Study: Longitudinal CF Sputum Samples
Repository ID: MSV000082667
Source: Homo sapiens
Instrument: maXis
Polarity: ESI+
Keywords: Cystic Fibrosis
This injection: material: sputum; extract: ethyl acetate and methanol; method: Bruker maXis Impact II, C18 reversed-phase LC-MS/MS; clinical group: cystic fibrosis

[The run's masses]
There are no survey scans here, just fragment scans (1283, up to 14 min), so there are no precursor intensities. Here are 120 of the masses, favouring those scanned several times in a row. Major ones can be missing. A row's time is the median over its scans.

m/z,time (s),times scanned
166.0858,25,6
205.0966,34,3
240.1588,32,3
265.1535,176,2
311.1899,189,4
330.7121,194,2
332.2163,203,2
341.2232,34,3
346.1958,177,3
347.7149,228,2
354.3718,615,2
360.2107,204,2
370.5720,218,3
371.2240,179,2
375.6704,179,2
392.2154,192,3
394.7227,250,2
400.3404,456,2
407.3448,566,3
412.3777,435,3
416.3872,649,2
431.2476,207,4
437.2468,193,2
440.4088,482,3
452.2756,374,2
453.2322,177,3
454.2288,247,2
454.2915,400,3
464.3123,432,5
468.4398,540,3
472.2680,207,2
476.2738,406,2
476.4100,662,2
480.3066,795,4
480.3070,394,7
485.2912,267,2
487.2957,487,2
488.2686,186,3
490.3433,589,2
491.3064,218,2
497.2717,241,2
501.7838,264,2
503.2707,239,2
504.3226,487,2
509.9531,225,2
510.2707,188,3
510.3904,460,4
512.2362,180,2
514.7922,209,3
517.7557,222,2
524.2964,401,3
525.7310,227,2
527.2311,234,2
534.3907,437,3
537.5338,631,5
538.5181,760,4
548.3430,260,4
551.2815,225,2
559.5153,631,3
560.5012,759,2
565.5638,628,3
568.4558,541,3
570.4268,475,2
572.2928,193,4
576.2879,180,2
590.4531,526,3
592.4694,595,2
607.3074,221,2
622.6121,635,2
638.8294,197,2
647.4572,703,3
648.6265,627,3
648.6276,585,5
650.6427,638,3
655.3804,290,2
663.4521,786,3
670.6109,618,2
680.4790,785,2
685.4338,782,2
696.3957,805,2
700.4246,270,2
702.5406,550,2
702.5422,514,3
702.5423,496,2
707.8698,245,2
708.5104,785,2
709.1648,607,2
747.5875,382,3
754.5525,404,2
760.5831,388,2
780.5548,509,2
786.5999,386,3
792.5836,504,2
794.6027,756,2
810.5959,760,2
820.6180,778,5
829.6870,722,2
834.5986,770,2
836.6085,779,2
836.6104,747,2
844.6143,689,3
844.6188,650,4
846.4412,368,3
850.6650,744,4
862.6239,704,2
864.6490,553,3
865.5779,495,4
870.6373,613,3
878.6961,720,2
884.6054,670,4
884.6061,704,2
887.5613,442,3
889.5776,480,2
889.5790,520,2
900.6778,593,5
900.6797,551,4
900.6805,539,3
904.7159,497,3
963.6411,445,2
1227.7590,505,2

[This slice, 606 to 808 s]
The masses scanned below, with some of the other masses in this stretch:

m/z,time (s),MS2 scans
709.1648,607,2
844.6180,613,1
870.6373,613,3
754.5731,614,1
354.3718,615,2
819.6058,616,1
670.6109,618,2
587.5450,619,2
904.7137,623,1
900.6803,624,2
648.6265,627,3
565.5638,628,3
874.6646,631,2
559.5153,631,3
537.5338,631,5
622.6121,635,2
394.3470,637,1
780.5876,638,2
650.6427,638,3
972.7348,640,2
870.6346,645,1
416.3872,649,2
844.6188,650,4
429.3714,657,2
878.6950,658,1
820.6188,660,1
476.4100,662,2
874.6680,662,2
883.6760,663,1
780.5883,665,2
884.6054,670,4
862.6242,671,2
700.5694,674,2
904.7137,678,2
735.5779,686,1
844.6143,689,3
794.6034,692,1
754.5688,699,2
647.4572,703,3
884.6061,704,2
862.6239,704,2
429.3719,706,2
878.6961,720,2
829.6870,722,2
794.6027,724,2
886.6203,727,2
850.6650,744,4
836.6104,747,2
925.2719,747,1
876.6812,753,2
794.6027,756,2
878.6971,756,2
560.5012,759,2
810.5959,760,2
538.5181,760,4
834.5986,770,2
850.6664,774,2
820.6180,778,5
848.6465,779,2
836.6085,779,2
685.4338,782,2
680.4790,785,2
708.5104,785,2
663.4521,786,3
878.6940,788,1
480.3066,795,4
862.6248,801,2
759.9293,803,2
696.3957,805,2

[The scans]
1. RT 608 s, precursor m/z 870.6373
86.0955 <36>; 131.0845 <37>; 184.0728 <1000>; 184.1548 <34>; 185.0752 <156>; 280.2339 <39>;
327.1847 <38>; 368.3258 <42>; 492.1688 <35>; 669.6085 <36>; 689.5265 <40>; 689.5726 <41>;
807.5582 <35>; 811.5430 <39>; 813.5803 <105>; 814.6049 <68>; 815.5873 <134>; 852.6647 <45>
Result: Tentatively the lipid PC 44:7 (C52H90NO8P, [M+H-H2O]+). This scan alone may not settle the call.

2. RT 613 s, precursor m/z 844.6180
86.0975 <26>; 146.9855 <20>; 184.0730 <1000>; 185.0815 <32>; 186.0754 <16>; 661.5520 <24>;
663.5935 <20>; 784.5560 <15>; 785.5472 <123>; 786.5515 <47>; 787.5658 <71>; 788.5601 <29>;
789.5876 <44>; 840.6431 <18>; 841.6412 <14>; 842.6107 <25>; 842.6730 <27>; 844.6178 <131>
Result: Ion formula probably C48H88NNaO7P+.

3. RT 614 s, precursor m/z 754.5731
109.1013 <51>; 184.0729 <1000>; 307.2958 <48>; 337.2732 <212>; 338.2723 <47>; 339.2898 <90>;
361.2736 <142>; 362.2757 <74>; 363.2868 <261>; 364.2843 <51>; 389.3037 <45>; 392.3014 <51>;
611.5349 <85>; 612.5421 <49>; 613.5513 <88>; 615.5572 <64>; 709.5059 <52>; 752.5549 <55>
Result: Ion formula probably C43H81NO7P+. Likely class: Glycerophospholipids.
Peaks: 109.1013 C8H13+ | 337.2732 C21H37O3+ | 339.2898 C21H39O3+ | 361.2736 C23H37O3+ | 364.2843 C22H38NO3+ | 389.3037 C25H41O3+

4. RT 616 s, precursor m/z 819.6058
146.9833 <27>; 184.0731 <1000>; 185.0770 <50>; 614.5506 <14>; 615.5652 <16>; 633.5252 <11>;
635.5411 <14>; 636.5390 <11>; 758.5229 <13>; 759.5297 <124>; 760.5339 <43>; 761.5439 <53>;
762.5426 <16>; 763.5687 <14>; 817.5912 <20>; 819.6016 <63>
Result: Probably PC O-40:7, C48H84NO7P, as [M+H]+. The selected precursor is its M+1 isotope peak.

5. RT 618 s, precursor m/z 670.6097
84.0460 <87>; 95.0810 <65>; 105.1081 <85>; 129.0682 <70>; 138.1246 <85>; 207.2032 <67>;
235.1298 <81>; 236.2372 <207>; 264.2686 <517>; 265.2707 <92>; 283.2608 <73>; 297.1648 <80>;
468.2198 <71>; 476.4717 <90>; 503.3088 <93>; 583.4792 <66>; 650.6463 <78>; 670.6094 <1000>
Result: Ion formula probably C44H80NO3+. This scan alone may not settle the call.

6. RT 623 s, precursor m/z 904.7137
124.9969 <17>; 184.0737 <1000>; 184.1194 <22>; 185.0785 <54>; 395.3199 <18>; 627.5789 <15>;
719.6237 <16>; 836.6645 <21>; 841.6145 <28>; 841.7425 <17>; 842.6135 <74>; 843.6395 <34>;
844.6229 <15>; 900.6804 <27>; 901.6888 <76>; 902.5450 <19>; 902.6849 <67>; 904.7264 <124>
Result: Probably PC O-46:6, C54H98NO7P, as [M+H]+. This scan alone may not settle the call.

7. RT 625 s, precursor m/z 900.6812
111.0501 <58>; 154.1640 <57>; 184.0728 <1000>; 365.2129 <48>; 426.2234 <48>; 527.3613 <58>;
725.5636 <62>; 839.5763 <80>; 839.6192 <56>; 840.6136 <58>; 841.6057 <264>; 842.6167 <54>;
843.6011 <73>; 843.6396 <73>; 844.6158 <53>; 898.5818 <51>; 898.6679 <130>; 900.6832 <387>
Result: Ion formula probably C54H95NO7P+. Likely class: Glycerophospholipids.
Peaks: 725.5636 C46H78O4P+ | 900.6832 C54H95NO7P+ precursor

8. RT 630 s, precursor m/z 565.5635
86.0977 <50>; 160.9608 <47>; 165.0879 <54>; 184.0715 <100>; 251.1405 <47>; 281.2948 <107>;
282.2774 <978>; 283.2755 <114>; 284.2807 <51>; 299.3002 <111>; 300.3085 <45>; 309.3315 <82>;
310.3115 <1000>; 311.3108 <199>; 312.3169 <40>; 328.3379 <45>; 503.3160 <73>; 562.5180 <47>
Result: Composition C36H73N2O2+; not identified further. This scan alone may not settle the call.

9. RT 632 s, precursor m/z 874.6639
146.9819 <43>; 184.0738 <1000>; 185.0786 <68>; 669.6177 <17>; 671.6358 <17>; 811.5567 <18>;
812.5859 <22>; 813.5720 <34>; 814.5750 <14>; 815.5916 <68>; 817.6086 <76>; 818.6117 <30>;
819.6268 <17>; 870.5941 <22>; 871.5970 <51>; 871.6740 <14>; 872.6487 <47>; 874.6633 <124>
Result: Probably PC O-44:7, C52H92NO7P, as [M+H]+. This scan alone may not settle the call.
Peaks: 815.5916 C49H84O7P+ (C3H9N lost) | 817.6086 C49H86O7P+ (C3H7N lost) | 874.6633 C52H93NO7P+ precursor

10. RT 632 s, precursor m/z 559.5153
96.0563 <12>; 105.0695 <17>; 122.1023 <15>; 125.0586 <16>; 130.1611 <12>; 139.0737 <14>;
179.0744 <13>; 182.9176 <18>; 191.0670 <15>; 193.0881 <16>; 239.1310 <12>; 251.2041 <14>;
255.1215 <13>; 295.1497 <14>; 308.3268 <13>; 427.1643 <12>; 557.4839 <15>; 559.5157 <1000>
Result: Composition C34H68N2NaO2+; not identified further. This ion alone may not settle the call.

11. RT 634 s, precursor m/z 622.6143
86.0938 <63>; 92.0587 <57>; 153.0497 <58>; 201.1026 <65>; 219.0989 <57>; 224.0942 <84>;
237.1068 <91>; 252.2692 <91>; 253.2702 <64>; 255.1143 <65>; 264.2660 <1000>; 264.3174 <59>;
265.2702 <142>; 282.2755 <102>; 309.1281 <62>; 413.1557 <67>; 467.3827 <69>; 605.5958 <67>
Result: Composition C40H80NO3+; not identified further. This scan alone may not settle the call.

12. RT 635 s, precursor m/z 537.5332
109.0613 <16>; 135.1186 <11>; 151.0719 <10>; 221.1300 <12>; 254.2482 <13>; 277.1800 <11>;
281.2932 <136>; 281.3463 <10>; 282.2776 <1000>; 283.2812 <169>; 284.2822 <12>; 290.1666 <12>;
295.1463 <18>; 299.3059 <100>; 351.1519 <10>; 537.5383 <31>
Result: Tentatively N-[2-(hexadecanoylamino)ethyl]hexadecanamide, CCCCCCCCCCCCCCCC(=O)NCCNC(=O)CCCCCCCCCCCCCCC or a related isomer (C34H68N2O2, [M+H]+). Likely class: Fatty Acyls.
Peaks: 282.2776 C18H36NO+ | 299.3059 C18H39N2O+ | 537.5383 C34H69N2O2+ precursor

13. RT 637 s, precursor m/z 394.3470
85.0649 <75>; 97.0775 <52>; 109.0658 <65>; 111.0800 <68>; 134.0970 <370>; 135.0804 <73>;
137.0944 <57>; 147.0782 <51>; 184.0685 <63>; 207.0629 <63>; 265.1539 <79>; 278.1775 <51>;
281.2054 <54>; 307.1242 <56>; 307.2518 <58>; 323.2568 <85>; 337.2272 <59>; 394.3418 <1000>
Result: Fragments with one fitting formula: 135.0804 C9H11O+, 111.0800 C7H11O+, 85.0649 C5H9O+.

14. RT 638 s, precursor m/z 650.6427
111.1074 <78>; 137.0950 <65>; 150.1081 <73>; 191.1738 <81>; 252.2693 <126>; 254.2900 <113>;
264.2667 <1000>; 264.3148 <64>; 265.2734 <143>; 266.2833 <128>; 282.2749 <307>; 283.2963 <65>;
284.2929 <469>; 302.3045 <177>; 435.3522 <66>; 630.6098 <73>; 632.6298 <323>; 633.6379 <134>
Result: Composition C42H84NO3+; not identified further.

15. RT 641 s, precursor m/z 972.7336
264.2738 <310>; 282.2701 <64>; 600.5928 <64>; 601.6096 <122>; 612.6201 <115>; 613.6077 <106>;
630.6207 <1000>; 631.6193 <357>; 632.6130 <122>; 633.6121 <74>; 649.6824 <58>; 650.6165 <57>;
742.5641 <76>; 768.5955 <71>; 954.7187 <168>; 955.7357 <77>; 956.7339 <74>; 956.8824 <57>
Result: Composition C54H102NO13+; not identified further.

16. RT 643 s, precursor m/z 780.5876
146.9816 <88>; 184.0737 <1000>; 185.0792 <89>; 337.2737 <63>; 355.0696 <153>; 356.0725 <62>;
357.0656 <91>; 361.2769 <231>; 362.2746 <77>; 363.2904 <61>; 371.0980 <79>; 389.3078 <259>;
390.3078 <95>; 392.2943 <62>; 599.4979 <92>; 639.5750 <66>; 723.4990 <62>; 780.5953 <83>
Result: Ion formula probably C45H83NO7P+. This scan alone may not settle the call.
Peaks: 337.2737 C21H37O3+ | 361.2769 C26H35N+• | 389.3078 C28H39N+• | 392.2943 C27H38NO+ | 780.5953 C45H83NO7P+ precursor

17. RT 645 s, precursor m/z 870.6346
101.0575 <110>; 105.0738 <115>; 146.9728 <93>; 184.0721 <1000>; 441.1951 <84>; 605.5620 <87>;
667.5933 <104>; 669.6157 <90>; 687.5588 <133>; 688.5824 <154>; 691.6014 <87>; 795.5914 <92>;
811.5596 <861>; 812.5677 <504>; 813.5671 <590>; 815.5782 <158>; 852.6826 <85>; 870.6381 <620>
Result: Tentatively the lipid PC 44:7 (C52H90NO8P, [M+H-H2O]+).
Peaks: 605.5620 C36H78O4P+ | 669.6157 C45H81O3+ | 687.5588 C46H73NO3+• | 688.5824 C50H74N+ | 691.6014 C47H79O3+ | 811.5596 C49H80O7P+ (C3H9N lost) | 812.5677 C49H81O7P+• | 813.5671 C48H80NO7P+• | 815.5782 C48H82NO7P+• | 870.6381 C52H89NO7P+ precursor

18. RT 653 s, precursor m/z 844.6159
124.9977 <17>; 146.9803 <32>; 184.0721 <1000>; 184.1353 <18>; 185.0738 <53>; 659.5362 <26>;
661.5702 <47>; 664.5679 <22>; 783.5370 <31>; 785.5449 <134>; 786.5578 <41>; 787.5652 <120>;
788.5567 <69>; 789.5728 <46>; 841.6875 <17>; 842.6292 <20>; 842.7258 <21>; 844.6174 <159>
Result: Ion formula probably C48H88NNaO7P+.
Peaks: 785.5449 C45H79NaO7P+ (C3H9N lost) | 788.5567 C44H80NNaO7P+ (C4H8 lost) | 789.5728 C45H83NaO7P+ (C3H5N lost) | 844.6174 C48H88NNaO7P+ precursor

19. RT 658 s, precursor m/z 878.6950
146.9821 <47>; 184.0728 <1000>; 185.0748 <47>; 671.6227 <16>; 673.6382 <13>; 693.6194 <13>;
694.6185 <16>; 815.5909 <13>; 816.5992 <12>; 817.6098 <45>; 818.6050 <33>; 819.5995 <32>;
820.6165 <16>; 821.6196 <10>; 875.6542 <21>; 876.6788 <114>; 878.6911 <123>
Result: C52H97NO7P+; most likely C52H96NO7P as [M+H]+. No structure assigned.

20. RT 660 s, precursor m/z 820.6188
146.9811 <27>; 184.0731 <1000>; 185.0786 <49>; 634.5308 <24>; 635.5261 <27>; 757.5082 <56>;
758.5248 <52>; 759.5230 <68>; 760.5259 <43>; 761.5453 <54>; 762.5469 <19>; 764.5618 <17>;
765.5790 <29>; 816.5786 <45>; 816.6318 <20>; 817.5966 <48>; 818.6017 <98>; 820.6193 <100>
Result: C48H87NO7P+; most likely C48H86NO7P as [M+H]+. No structure assigned. Likely class: Glycerophospholipids. This scan alone may not settle the call.
Peaks: 761.5453 C45H78O7P+ (C3H9N lost) | 820.6193 C48H87NO7P+ precursor

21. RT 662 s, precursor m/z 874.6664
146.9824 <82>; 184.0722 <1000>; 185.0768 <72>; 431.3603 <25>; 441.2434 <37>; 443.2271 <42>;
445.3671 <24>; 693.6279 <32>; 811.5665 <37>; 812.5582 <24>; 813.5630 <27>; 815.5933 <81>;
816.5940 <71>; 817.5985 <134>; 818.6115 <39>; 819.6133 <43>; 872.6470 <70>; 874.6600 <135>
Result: C52H93NO7P+; most likely C52H92NO7P as [M+H]+. No structure assigned. Likely class: Glycerophospholipids. This scan alone may not settle the call.
Peaks: 815.5933 C49H84O7P+ (C3H9N lost) | 817.5985 C48H84NO7P+• | 874.6600 C52H93NO7P+ precursor

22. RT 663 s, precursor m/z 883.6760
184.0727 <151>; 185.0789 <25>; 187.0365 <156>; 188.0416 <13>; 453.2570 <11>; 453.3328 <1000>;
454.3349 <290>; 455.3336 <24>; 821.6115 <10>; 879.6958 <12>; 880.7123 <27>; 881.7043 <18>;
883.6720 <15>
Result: Ion formula probably C56H92NaO6+. This ion alone may not settle the call.
Peaks: 187.0365 C9H8NaO3+ | 453.3328 C28H46NaO3+ | 883.6720 C56H92NaO6+ precursor

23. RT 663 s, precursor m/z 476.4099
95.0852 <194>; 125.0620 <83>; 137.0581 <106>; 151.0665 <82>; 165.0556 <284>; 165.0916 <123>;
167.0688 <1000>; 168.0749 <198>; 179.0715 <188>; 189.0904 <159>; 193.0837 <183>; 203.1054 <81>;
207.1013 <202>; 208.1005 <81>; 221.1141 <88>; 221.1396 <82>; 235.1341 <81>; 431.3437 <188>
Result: Ion formula probably C30H54NO3+. This scan alone may not settle the call.

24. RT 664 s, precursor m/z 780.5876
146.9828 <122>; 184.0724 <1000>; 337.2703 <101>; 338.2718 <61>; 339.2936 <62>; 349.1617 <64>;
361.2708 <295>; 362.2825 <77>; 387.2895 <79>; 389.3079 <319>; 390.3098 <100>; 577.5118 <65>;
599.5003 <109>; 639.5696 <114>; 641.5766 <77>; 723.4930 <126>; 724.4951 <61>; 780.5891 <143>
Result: Ion formula probably C45H83NO7P+. Likely class: Glycerophospholipids.
Peaks: 362.2825 C26H36N+ | 387.2895 C25H39O3+ | 389.3079 C28H39N+• | 599.5003 C39H67O4+ | 639.5696 C43H75O3+ | 780.5891 C45H83NO7P+ precursor

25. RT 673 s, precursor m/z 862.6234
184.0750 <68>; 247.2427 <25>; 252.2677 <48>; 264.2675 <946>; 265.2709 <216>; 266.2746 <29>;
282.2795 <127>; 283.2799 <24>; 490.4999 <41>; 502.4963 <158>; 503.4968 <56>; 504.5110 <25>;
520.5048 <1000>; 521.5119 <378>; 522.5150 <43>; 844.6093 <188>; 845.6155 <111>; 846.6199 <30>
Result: Composition C46H88NO13+; not identified further. This scan alone may not settle the call.

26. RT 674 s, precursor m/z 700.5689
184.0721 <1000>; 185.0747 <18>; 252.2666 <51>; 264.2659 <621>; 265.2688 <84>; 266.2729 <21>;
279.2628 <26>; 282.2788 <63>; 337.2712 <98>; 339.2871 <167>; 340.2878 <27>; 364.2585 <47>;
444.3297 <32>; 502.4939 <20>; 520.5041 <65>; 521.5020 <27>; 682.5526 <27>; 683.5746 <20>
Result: Tentative formulas, best first: C38H79NNaO8+ 0.12.

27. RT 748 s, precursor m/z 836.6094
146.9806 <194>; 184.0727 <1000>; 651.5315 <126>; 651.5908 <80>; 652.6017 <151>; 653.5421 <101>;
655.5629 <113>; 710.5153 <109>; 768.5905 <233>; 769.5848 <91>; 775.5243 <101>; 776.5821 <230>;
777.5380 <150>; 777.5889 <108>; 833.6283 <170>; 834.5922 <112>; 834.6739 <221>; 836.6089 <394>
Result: Ion formula probably C46H88NNaO8P+. This scan alone may not settle the call.
Peaks: 146.9806 C2H5NaO4P+ | 652.6017 C44H78NO2+ | 768.5905 C44H83NO7P+ (C2H5NaO lost) | 777.5380 C43H79NaO8P+ (C3H9N lost) | 836.6089 C46H88NNaO8P+ precursor

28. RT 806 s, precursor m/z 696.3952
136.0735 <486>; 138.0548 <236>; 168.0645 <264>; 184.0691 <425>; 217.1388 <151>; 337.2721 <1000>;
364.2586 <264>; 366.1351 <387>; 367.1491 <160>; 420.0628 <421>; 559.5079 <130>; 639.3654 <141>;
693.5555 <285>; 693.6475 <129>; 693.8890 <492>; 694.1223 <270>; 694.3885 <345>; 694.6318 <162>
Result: Fragments with one fitting formula: 138.0548 C7H8NO2+.

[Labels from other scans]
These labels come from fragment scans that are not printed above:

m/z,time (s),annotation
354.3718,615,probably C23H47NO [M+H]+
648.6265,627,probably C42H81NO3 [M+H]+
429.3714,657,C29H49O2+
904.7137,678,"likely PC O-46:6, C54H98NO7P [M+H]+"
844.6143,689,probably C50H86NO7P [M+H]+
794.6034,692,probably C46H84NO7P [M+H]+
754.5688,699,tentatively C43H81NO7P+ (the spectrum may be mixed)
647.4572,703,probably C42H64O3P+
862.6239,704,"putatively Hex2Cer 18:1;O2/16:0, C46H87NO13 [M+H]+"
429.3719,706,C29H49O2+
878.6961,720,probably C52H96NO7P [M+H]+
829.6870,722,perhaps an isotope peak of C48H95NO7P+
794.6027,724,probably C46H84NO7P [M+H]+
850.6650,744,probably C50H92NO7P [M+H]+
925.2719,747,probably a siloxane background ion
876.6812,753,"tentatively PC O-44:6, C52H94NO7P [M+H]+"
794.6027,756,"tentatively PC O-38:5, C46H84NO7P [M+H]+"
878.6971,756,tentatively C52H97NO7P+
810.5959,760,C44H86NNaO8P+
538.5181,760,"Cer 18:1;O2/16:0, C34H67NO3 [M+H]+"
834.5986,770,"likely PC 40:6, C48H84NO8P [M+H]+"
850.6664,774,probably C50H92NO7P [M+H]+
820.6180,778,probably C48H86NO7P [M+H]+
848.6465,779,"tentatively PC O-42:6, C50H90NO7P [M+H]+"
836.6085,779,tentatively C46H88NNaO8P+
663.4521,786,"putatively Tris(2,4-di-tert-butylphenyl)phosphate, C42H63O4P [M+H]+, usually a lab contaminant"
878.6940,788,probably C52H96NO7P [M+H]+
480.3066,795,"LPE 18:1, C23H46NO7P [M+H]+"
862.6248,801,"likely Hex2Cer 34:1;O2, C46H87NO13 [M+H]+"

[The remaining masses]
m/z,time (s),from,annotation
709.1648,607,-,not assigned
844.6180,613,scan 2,tentatively C48H88NNaO7P+
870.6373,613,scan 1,"tentatively PC 44:7, C52H90NO8P [M+H-H2O]+"
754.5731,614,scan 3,tentatively C43H81NO7P+
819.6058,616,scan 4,perhaps an isotope peak of C48H85NO7P+
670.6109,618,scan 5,tentatively C44H80NO3+
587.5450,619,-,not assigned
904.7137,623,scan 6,"likely PC O-46:6, C54H98NO7P [M+H]+"
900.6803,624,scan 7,tentatively C54H95NO7P+
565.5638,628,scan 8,probably C36H73N2O2+
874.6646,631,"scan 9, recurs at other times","likely PC O-44:7, C52H92NO7P [M+H]+ (perhaps background, or a peak's tail)"
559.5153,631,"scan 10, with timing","probably [M+Na]+ of the molecule that gives 537.5338 (tentatively N-[2-(hexadecanoylamino)ethyl]hexadecanamide or an isomer), usually a lab contaminant"
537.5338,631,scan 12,"tentatively N-[2-(hexadecanoylamino)ethyl]hexadecanamide or an isomer, C34H68N2O2 [M+H]+, usually a lab contaminant"
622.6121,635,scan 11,probably C40H80NO3+
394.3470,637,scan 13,not assigned
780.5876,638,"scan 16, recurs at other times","tentatively C45H83NO7P+ (perhaps background, or a peak's tail)"
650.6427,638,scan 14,probably C42H84NO3+
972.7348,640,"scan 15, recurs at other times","probably C54H102NO13+ (perhaps background, or a peak's tail)"
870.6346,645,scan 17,"tentatively PC 44:7, C52H90NO8P [M+H-H2O]+"
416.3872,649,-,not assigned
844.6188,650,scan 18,tentatively C48H88NNaO7P+
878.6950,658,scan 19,probably C52H96NO7P [M+H]+
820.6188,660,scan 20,probably C48H86NO7P [M+H]+
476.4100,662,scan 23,tentatively C30H54NO3+
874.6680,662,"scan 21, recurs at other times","probably C52H92NO7P [M+H]+ (perhaps background, or a peak's tail)"
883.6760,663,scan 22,tentatively C56H92NaO6+
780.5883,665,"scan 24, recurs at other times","tentatively C45H83NO7P+ (perhaps background, or a peak's tail)"
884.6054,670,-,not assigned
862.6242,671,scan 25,probably C46H88NO13+
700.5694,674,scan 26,not assigned
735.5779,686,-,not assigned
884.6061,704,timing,probably [M+Na]+ of the molecule that gives 862.6239 (putatively Hex2Cer 18:1;O2/16:0)
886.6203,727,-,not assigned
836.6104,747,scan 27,tentatively C46H88NNaO8P+
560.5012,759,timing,probably [M+Na]+ of the molecule that gives 538.5181 (Cer 18:1;O2/16:0)
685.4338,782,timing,"probably [M+Na]+ of the molecule that gives 663.4521 (putatively Tris(2,4-di-tert-butylphenyl)phosphate), usually a lab contaminant"
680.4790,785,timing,"probably [M+NH4]+ of the molecule that gives 663.4521 (putatively Tris(2,4-di-tert-butylphenyl)phosphate), usually a lab contaminant"
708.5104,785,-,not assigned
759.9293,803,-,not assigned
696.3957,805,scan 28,not assigned

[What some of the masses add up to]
- At 631 s, 2 masses probably come from one molecule, tentatively N-[2-(hexadecanoylamino)ethyl]hexadecanamide or an isomer (C34H68N2O2), usually a lab contaminant: 537.5338 [M+H]+ and 559.5153 [M+Na]+.
- At 704 s, 2 masses probably come from one molecule, putatively Hex2Cer 18:1;O2/16:0 (C46H87NO13): 862.6239 [M+H]+ and 884.6061 [M+Na]+.
- At 760 s, 2 masses probably come from one molecule, Cer 18:1;O2/16:0 (C34H67NO3): 538.5181 [M+H]+ and 560.5012 [M+Na]+.
- At 786 s, 3 masses probably come from one molecule, putatively Tris(2,4-di-tert-butylphenyl)phosphate (C42H63O4P), usually a lab contaminant: 663.4521 [M+H]+, 685.4338 [M+Na]+ and 680.4790 [M+NH4]+.